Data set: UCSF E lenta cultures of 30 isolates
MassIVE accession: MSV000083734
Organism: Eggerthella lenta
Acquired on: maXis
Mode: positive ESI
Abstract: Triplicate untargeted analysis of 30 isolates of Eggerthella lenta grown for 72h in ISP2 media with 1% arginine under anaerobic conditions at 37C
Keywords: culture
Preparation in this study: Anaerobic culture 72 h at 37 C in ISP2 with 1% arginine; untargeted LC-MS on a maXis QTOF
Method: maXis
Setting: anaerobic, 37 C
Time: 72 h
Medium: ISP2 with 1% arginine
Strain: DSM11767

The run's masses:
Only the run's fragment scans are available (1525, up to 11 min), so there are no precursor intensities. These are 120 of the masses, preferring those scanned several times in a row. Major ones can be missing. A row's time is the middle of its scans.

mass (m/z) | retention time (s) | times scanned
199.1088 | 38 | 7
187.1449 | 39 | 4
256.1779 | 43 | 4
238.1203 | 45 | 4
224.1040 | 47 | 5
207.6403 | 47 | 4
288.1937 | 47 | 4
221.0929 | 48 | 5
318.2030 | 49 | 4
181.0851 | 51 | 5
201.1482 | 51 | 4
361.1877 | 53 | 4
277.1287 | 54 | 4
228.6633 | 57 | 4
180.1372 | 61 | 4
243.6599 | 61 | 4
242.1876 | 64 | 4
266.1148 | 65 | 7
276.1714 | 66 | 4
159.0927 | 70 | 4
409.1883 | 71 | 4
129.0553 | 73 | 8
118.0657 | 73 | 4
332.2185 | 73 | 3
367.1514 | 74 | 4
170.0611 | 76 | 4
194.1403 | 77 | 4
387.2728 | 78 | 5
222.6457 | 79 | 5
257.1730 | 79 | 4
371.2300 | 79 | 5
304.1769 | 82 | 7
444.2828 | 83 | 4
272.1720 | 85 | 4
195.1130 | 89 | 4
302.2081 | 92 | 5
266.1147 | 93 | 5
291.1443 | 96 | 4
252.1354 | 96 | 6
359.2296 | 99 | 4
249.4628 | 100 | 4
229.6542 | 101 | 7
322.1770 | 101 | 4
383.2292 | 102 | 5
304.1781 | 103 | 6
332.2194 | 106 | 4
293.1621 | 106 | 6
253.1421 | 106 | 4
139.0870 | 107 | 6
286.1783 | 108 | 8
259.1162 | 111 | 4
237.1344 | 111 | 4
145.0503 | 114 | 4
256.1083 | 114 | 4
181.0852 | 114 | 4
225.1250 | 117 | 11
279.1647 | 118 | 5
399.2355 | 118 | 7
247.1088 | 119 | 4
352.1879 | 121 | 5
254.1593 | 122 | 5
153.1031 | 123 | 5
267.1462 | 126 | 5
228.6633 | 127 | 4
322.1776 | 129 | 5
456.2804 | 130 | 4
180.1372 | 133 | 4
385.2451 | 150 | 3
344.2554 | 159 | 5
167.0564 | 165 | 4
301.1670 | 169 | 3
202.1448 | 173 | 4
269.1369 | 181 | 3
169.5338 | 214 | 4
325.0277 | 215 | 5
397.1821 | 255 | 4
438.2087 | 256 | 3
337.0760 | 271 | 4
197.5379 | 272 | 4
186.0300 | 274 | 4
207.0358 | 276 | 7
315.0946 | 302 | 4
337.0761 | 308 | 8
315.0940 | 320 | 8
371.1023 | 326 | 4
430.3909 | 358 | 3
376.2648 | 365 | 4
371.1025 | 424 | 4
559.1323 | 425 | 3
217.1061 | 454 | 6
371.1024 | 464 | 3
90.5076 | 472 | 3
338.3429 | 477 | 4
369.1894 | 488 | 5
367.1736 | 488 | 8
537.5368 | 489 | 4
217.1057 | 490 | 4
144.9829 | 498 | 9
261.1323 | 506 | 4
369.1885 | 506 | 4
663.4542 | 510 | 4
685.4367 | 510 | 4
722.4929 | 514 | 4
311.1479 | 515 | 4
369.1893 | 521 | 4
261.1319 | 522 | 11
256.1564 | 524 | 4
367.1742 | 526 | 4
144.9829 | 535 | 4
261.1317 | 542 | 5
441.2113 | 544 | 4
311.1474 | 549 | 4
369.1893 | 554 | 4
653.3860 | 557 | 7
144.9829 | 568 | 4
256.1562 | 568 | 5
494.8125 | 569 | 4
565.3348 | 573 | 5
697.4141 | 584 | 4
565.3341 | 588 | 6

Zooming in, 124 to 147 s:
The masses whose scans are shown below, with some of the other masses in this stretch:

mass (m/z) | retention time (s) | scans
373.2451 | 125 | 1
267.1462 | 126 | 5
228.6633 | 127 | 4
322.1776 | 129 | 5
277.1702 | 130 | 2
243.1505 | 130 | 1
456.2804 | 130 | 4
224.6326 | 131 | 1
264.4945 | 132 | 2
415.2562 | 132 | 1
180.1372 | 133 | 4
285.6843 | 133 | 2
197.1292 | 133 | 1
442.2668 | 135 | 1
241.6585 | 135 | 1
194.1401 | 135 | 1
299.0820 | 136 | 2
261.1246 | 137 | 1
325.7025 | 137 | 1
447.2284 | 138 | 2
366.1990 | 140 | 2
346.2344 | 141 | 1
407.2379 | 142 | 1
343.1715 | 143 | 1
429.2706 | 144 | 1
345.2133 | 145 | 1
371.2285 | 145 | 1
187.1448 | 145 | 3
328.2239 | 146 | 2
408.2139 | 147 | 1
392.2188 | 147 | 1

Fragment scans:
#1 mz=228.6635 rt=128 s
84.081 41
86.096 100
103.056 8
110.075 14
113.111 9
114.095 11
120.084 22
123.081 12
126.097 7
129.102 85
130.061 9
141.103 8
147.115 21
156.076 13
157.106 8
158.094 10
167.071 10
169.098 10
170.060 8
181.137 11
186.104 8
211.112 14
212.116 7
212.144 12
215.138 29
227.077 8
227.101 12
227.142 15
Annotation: Not annotated.

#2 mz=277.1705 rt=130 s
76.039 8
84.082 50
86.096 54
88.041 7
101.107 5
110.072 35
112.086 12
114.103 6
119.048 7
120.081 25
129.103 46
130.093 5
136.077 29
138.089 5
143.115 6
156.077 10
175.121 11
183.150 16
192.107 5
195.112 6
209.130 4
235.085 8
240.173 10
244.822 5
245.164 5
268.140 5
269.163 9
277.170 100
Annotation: Tentative composition C19H21N2+.

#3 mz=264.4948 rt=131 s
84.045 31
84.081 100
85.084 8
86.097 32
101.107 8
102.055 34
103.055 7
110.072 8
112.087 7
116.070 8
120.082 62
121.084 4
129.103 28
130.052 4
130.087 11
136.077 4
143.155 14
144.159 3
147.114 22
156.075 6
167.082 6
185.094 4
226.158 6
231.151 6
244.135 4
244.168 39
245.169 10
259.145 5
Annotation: No annotation.

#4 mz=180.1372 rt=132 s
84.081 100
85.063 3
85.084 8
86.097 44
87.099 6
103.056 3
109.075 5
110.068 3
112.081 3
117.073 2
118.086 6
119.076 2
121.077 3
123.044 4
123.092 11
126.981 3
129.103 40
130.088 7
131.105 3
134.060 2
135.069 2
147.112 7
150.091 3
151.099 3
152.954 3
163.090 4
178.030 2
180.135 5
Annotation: Fragments with one fitting formula: 123.092 C7H11N2+, 86.097 C5H12N+, 84.081 C5H10N+. Commonly read as 86.097 (leucine or isoleucine immonium), 84.081 (lysine or pipecolate immonium), though other structures fit.

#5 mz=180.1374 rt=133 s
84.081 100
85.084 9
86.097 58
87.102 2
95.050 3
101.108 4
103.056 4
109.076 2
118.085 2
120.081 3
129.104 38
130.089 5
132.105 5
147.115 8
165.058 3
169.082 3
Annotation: Tentative composition C11H18NO+. This spectrum alone may not be enough to confirm it.
Peak formulas, by exact mass: m/z 84.081 C5H10N+ loss of C6H8O; m/z 86.097 C5H12N+ loss of C6H6O

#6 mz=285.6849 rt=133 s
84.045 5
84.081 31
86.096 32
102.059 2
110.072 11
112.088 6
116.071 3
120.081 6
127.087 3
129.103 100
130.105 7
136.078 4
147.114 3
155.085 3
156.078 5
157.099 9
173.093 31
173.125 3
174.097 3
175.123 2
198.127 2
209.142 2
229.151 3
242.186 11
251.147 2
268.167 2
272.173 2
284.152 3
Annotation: Fragments with one fitting formula: 84.081 C5H10N+. Commonly read as 84.081 (lysine or pipecolate immonium), though other structures fit.

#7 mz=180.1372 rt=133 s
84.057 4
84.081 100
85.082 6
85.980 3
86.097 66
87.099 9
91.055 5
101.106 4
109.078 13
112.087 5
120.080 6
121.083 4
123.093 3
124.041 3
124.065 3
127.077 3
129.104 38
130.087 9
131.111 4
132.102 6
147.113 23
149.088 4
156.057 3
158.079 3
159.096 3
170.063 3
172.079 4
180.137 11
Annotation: Fragments with one fitting formula: 120.080 C8H10N+, 86.097 C5H12N+, 84.081 C5H10N+. Commonly read as 86.097 (leucine or isoleucine immonium), 84.081 (lysine or pipecolate immonium), though other structures fit.

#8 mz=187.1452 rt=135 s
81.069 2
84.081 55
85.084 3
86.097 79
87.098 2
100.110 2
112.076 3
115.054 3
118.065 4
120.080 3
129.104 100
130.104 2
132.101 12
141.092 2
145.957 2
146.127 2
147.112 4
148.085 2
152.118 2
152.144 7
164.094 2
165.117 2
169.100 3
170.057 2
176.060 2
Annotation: Ion C9H19N2O2+, likely [M+H]+ of C9H18N2O2; structure open. A better scan would help confirm this.
Peak formulas, by exact mass: m/z 84.081 C5H10N+; m/z 86.097 C5H12N+; m/z 129.104 C6H13N2O+ loss of C3H6O

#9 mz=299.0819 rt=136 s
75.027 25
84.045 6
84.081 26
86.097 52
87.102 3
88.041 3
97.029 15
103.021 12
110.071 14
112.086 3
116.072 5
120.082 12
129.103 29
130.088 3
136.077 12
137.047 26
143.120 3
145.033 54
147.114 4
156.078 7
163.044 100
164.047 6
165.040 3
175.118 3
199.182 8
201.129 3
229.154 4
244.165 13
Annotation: Likely 5'-Methylthioinosine, CSCC1OC(n2cnc3c(=O)[nH]cnc32)C(O)C1O (C11H14N4O4S, [M+H]+).
Peak formulas, by exact mass: m/z 75.027 C3H7S+; m/z 84.045 C4H6NO+; m/z 84.081 C5H10N+; m/z 86.097 C5H12N+; m/z 97.029 C5H5O2+; m/z 103.021 C4H7OS+; m/z 110.071 C5H8N3+; m/z 116.072 C5H10NO2+; m/z 120.082 C8H10N+; m/z 136.077 C8H10NO+; m/z 137.047 C5H5N4O+; m/z 145.033 C6H9O2S+; m/z 156.078 C6H10N3O2+; m/z 163.044 C6H11O3S+
Ranked candidates for C11H14N4O4S [M+H]+: 5'-Methylthioinosine, CSCC1OC(n2cnc3c(=O)[nH]cnc32)C(O)C1O, p=0.75; none of these, p=0.25

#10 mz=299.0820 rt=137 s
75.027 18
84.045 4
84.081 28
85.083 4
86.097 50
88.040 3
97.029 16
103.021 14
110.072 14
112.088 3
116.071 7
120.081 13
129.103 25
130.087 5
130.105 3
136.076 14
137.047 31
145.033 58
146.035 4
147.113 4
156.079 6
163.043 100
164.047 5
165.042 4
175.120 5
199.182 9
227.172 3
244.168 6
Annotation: Likely 5'-Methylthioinosine, CSCC1OC(n2cnc3c(=O)[nH]cnc32)C(O)C1O (C11H14N4O4S, [M+H]+).
Peak formulas, by exact mass: m/z 75.027 C3H7S+; m/z 84.081 C5H10N+; m/z 86.097 C5H12N+; m/z 97.029 C5H5O2+; m/z 103.021 C4H7OS+; m/z 110.072 C5H8N3+; m/z 116.071 C5H10NO2+; m/z 120.081 C8H10N+; m/z 130.087 C6H12NO2+; m/z 136.076 C8H10NO+; m/z 137.047 C5H5N4O+; m/z 145.033 C6H9O2S+; m/z 163.043 C6H11O3S+
Ranked candidates for C11H14N4O4S [M+H]+: 5'-Methylthioinosine, CSCC1OC(n2cnc3c(=O)[nH]cnc32)C(O)C1O, p=0.75; none of these, p=0.25

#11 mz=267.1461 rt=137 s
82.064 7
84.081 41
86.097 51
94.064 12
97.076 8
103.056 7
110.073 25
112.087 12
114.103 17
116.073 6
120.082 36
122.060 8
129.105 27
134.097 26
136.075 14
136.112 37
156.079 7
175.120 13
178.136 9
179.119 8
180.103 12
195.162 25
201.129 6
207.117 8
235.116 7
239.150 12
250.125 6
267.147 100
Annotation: Tentative composition C12H19N4O3+.
Peak formulas, by exact mass: m/z 84.081 C5H10N+; m/z 86.097 C5H12N+; m/z 97.076 C5H9N2+; m/z 103.056 C8H7+; m/z 112.087 C5H10N3+; m/z 114.103 C5H12N3+; m/z 120.082 C8H10N+; m/z 122.060 C7H8NO+; m/z 134.097 C9H12N+; m/z 136.075 C6H8N4+•; m/z 136.112 C9H14N+; m/z 175.120 C6H15N4O2+ loss of C6H4O; m/z 179.119 C10H15N2O+ loss of C2H4N2O2; m/z 180.103 C10H14NO2+ loss of C2H5N3O; m/z 195.162 C10H19N4+ loss of C2O3; m/z 239.150 C11H19N4O2+ loss of CO; m/z 267.147 C12H19N4O3+ (precursor)

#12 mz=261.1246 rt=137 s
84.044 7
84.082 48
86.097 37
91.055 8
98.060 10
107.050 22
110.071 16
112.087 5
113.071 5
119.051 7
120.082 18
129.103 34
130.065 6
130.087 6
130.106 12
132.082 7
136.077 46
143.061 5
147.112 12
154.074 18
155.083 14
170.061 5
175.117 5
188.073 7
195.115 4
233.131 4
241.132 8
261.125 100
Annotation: Tentatively cyclo(tyrosyl-prolyl), O=C1NC(Cc2ccc(O)cc2)C(=O)N2CCCC12 or a related isomer (C14H16N2O3, [M+H]+).
Peak formulas, by exact mass: m/z 84.044 C4H6NO+; m/z 84.082 C5H10N+; m/z 86.097 C5H12N+; m/z 91.055 C7H7+; m/z 98.060 C5H8NO+; m/z 107.050 C7H7O+; m/z 113.071 C5H9N2O+; m/z 120.082 C8H10N+; m/z 129.103 C6H13N2O+; m/z 130.065 C9H8N+; m/z 130.087 C6H12NO2+; m/z 132.082 C9H10N+; m/z 136.077 C8H10NO+; m/z 143.061 C9H7N2+; m/z 154.074 C7H10N2O2+•; m/z 170.061 C11H8NO+ loss of C3H9NO2; m/z 261.125 C14H17N2O3+ (precursor)

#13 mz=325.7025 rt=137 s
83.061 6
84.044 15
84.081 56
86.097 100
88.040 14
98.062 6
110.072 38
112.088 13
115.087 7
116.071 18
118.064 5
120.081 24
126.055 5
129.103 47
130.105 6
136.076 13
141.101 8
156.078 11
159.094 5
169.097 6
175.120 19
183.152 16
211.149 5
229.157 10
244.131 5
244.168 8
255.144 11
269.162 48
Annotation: Fragments with one fitting formula: 120.081 C8H10N+, 116.071 C5H10NO2+, 115.087 C5H11N2O+, 88.040 C3H6NO2+, 86.097 C5H12N+, 84.081 C5H10N+, 84.044 C4H6NO+, 83.061 C4H7N2+. Commonly read as 120.081 (phenylalanine immonium), 86.097 (leucine or isoleucine immonium), 84.081 (lysine or pipecolate immonium), though other structures fit.

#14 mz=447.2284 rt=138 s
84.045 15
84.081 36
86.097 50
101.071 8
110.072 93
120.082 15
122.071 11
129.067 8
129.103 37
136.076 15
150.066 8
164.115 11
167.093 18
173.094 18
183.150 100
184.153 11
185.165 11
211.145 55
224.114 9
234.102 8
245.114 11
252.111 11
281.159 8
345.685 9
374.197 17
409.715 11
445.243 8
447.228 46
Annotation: Fragments with one fitting formula: 129.103 C6H13N2O+, 122.071 C6H8N3+, 120.082 C8H10N+, 101.071 C4H9N2O+, 86.097 C5H12N+, 84.081 C5H10N+, 84.045 C4H6NO+. Commonly read as 120.082 (phenylalanine immonium), 86.097 (leucine or isoleucine immonium), 84.081 (lysine or pipecolate immonium), though other structures fit.

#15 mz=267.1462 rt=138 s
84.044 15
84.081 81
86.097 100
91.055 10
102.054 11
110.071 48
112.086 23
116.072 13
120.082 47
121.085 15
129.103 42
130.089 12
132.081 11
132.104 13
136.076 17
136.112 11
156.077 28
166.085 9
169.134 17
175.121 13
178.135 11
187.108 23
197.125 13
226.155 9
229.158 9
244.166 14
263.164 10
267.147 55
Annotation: Tentative composition C12H19N4O3+. A better scan would help confirm this.
Peak formulas, by exact mass: m/z 84.044 C4H6NO+; m/z 84.081 C5H10N+; m/z 86.097 C5H12N+; m/z 91.055 C7H7+; m/z 110.071 C5H8N3+; m/z 120.082 C8H10N+; m/z 129.103 C6H13N2O+; m/z 132.081 C9H10N+; m/z 136.076 C8H10NO+; m/z 136.112 C9H14N+; m/z 156.077 C6H10N3O2+; m/z 169.134 C9H17N2O+ loss of C3H2N2O2; m/z 178.135 C10H16N3+ loss of C2H3NO3; m/z 187.108 C8H15N2O3+ loss of C4H4N2; m/z 267.147 C12H19N4O3+ (precursor)

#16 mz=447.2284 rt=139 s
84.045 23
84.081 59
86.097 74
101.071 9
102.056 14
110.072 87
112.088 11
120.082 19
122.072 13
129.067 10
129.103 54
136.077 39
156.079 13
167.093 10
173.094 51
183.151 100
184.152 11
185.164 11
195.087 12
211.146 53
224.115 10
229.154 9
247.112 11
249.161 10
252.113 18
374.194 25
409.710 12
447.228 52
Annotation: Fragments with one fitting formula: 136.077 C8H10NO+, 129.103 C6H13N2O+, 120.082 C8H10N+, 102.056 C4H8NO2+, 101.071 C4H9N2O+, 86.097 C5H12N+, 84.081 C5H10N+, 84.045 C4H6NO+. Commonly read as 136.077 (tyrosine immonium), 120.082 (phenylalanine immonium), 86.097 (leucine or isoleucine immonium), though other structures fit.

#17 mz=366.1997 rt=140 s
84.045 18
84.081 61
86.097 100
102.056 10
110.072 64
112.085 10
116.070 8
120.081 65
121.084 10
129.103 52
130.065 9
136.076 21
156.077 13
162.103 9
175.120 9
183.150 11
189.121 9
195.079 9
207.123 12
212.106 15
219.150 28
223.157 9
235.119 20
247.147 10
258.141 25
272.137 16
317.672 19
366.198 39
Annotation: Fragments with one fitting formula: 162.103 C9H12N3+, 130.065 C9H8N+, 129.103 C6H13N2O+, 120.081 C8H10N+, 116.070 C5H10NO2+, 102.056 C4H8NO2+, 86.097 C5H12N+, 84.081 C5H10N+, 84.045 C4H6NO+. Commonly read as 120.081 (phenylalanine immonium), 86.097 (leucine or isoleucine immonium), 84.081 (lysine or pipecolate immonium), though other structures fit.

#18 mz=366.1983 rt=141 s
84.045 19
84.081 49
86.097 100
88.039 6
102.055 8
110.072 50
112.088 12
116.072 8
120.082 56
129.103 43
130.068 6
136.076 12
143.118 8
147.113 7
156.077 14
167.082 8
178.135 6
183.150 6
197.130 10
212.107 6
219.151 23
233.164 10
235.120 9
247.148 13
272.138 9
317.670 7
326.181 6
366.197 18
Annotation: Fragments with one fitting formula: 147.113 C6H15N2O2+, 120.082 C8H10N+, 116.072 C5H10NO2+, 102.055 C4H8NO2+, 88.039 C3H6NO2+, 86.097 C5H12N+, 84.081 C5H10N+, 84.045 C4H6NO+. Commonly read as 120.082 (phenylalanine immonium), 86.097 (leucine or isoleucine immonium), 84.081 (lysine or pipecolate immonium), though other structures fit.

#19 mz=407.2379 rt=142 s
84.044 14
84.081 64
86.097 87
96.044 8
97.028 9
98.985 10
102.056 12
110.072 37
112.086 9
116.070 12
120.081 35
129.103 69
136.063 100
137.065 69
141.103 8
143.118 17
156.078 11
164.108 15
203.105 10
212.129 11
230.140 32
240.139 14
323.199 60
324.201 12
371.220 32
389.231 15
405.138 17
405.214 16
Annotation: Tentative composition C18H35N2O8+. A better scan would help confirm this.
Peak formulas, by exact mass: m/z 84.044 C4H6NO+; m/z 84.081 C5H10N+; m/z 86.097 C5H12N+; m/z 96.044 C5H6NO+; m/z 97.028 C5H5O2+; m/z 102.056 C4H8NO2+; m/z 116.070 C5H10NO2+; m/z 120.081 C8H10N+; m/z 129.103 C6H13N2O+; m/z 136.063 C7H8N2O+•; m/z 141.103 C7H13N2O+; m/z 143.118 C7H15N2O+; m/z 164.108 C10H14NO+; m/z 212.129 C11H18NO3+; m/z 230.140 C11H20NO4+; m/z 323.199 C17H27N2O4+; m/z 371.220 C18H31N2O6+ loss of 2 H2O; m/z 389.231 C18H33N2O7+ loss of H2O

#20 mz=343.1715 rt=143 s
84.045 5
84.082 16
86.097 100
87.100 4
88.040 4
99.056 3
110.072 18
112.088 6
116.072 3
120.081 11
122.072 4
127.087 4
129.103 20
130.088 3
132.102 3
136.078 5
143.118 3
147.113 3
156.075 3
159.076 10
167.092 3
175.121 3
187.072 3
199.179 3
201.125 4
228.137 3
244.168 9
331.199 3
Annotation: Fragments with one fitting formula: 120.081 C8H10N+, 86.097 C5H12N+, 84.082 C5H10N+. Commonly read as 86.097 (leucine or isoleucine immonium), 84.082 (lysine or pipecolate immonium), though other structures fit.

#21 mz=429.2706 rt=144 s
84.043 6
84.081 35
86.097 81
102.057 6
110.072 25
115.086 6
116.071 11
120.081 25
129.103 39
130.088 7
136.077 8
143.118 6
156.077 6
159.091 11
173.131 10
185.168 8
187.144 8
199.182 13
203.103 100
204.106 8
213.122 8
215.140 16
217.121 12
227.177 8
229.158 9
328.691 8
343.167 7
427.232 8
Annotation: Ion C20H37N4O6+, likely [M+H]+ of C20H36N4O6; structure open. A better scan would help confirm this.
Peak formulas, by exact mass: m/z 84.081 C5H10N+; m/z 86.097 C5H12N+; m/z 110.072 C5H8N3+; m/z 115.086 C5H11N2O+; m/z 116.071 C5H10NO2+; m/z 120.081 C8H10N+; m/z 129.103 C6H13N2O+; m/z 136.077 C8H10NO+; m/z 143.118 C7H15N2O+; m/z 156.077 C6H10N3O2+; m/z 187.144 C9H19N2O2+; m/z 199.182 C11H23N2O+; m/z 203.103 C8H15N2O4+; m/z 215.140 C10H19N2O3+; m/z 217.121 C9H17N2O4+; m/z 227.177 C12H23N2O2+

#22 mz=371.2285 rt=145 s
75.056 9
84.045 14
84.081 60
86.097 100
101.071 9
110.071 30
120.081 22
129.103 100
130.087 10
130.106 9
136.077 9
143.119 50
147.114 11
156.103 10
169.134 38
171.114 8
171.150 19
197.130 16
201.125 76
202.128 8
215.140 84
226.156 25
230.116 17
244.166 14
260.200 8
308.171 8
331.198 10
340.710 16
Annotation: Ion C17H31N4O5+, likely [M+H]+ of C17H30N4O5; structure open.
Peak formulas, by exact mass: m/z 75.056 C2H7N2O+; m/z 84.045 C4H6NO+; m/z 84.081 C5H10N+; m/z 86.097 C5H12N+; m/z 101.071 C4H9N2O+; m/z 110.071 C5H8N3+; m/z 120.081 C8H10N+; m/z 129.103 C6H13N2O+; m/z 130.087 C6H12NO2+; m/z 136.077 C8H10NO+; m/z 143.119 C7H15N2O+; m/z 147.114 C6H15N2O2+; m/z 156.103 C8H14NO2+; m/z 169.134 C9H17N2O+; m/z 171.114 C8H15N2O2+; m/z 171.150 C9H19N2O+; m/z 197.130 C10H17N2O2+; m/z 201.125 C9H17N2O3+; m/z 215.140 C10H19N2O3+; m/z 226.156 C11H20N3O2+; m/z 244.166 C11H22N3O3+; m/z 331.198 C14H27N4O5+ loss of C3H4

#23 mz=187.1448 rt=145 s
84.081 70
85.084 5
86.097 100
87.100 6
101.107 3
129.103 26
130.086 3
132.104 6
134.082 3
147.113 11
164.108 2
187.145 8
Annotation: Ion C9H19N2O2+, likely [M+H]+ of C9H18N2O2; structure open.
Peak formulas, by exact mass: m/z 84.081 C5H10N+; m/z 86.097 C5H12N+; m/z 129.103 C6H13N2O+ loss of C3H6O; m/z 147.113 C6H15N2O2+ loss of C3H4; m/z 187.145 C9H19N2O2+ (precursor)

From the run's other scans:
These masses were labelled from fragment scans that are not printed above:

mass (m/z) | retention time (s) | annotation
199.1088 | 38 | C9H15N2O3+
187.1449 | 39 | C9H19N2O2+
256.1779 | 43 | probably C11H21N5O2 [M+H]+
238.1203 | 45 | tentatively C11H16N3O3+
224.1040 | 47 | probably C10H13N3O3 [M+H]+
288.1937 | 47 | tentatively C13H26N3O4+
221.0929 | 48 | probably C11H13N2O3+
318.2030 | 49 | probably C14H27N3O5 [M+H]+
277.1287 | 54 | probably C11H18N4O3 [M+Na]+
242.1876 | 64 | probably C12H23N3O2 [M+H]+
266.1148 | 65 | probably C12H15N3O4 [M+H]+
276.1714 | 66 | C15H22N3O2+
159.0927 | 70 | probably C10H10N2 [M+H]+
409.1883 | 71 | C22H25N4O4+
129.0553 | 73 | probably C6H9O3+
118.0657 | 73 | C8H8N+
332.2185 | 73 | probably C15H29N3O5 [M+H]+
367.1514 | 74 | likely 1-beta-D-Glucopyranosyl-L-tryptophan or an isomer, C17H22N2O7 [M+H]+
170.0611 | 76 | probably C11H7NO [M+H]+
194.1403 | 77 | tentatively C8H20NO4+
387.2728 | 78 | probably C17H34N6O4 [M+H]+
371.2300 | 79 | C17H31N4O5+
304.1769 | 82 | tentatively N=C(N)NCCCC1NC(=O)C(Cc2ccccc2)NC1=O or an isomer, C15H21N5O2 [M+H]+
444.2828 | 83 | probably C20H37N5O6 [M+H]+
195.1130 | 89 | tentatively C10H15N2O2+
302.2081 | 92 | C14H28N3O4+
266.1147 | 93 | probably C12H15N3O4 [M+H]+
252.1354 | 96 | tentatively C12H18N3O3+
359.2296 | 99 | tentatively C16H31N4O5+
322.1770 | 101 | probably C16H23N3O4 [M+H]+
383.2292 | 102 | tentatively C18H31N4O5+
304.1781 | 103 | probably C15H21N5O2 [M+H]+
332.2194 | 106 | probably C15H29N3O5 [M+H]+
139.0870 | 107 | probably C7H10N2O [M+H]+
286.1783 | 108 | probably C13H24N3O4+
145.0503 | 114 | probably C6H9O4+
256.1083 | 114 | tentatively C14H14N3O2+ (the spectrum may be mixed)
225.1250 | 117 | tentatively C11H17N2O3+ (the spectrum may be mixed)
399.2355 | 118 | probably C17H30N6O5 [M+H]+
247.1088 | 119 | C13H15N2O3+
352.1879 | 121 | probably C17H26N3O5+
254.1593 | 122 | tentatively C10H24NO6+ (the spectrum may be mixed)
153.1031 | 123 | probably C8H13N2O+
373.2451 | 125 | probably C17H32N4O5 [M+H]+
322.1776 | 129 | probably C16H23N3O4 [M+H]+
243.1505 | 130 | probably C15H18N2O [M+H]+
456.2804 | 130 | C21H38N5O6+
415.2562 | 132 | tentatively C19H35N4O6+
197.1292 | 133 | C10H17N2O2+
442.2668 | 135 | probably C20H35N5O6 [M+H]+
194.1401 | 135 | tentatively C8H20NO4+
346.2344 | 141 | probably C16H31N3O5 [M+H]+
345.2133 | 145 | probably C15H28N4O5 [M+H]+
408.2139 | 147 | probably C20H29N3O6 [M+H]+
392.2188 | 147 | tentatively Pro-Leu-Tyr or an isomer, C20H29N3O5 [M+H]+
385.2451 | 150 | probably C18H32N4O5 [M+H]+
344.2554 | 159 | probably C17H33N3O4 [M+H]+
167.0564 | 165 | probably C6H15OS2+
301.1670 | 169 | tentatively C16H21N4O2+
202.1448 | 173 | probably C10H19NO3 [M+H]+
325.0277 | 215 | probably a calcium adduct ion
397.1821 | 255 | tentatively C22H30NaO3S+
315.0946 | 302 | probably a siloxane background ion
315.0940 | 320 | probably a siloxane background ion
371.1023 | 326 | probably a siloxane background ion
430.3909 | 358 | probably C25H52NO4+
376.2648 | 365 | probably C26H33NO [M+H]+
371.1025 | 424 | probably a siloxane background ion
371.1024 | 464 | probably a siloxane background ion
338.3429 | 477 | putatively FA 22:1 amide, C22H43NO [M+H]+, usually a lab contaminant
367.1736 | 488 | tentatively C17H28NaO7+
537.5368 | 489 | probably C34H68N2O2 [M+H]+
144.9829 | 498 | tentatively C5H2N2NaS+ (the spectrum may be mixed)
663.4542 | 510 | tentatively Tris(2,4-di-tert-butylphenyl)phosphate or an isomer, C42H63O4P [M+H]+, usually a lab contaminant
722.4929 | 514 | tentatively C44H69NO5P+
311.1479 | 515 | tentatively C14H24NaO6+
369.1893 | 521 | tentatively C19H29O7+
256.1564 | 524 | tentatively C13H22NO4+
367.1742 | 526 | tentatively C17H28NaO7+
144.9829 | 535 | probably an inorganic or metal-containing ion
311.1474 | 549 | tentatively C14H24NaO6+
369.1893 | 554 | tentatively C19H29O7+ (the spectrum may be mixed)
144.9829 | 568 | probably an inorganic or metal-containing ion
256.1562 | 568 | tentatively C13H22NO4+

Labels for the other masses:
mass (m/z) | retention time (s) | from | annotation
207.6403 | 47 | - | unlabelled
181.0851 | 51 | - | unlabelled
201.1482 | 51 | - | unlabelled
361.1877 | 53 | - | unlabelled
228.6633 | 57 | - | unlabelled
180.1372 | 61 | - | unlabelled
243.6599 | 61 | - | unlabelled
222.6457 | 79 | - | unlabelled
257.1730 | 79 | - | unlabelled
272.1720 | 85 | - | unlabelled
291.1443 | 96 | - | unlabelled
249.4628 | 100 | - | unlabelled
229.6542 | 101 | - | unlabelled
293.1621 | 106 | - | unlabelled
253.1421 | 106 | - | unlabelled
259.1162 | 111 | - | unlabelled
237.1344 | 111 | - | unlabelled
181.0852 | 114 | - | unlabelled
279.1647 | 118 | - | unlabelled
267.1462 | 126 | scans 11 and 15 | tentatively C12H19N4O3+
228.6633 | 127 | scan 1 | unlabelled
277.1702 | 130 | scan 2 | tentatively C19H21N2+
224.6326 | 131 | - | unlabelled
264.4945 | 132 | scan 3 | unlabelled
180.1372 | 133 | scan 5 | tentatively C11H18NO+
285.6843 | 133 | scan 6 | unlabelled
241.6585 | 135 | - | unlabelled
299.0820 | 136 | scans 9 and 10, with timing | likely 5'-Methylthioinosine, C11H14N4O4S [M+H]+, though it may just be [M+K]+ of the molecule that gives 261.1246 (tentatively cyclo(tyrosyl-prolyl) or an isomer)
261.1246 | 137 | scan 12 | tentatively cyclo(tyrosyl-prolyl) or an isomer, C14H16N2O3 [M+H]+
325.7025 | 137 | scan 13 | unlabelled
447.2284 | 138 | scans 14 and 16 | unlabelled
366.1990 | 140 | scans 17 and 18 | unlabelled
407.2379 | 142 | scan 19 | tentatively C18H35N2O8+
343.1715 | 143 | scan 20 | unlabelled
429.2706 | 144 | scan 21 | probably C20H36N4O6 [M+H]+
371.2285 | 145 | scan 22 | probably C17H30N4O5 [M+H]+
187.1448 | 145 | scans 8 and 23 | probably C9H18N2O2 [M+H]+
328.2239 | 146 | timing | probably [M+H-H2O]+ of the molecule that gives 346.2344 (C16H31N3O5)
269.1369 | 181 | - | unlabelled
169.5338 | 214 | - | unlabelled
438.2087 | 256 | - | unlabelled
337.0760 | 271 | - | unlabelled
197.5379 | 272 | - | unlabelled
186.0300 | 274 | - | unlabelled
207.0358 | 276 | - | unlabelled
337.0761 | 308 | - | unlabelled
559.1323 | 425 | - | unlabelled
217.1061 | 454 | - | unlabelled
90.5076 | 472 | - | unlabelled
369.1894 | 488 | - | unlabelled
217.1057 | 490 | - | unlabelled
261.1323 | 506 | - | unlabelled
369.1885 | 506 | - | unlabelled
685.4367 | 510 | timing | probably [M+Na]+ of the molecule that gives 663.4542 (tentatively Tris(2,4-di-tert-butylphenyl)phosphate or an isomer), usually a lab contaminant
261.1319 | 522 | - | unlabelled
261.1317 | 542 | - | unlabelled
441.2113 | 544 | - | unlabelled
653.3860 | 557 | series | probably a PEG-type polymer or detergent, in a series with steps of C2H4O
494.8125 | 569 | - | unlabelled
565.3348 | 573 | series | probably a PEG-type polymer or detergent, in a series with steps of C2H4O
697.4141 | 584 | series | probably a PEG-type polymer or detergent, in a series with steps of C2H4O
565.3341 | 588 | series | probably a PEG-type polymer or detergent, in a series with steps of C2H4O

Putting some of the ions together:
- At 141 s, 2 masses probably come from one molecule, C16H31N3O5: 346.2344 [M+H]+ and 328.2239 [M+H-H2O]+.
- At 510 s, 2 masses probably come from one molecule, tentatively Tris(2,4-di-tert-butylphenyl)phosphate or an isomer (C42H63O4P), usually a lab contaminant: 663.4542 [M+H]+ and 685.4367 [M+Na]+.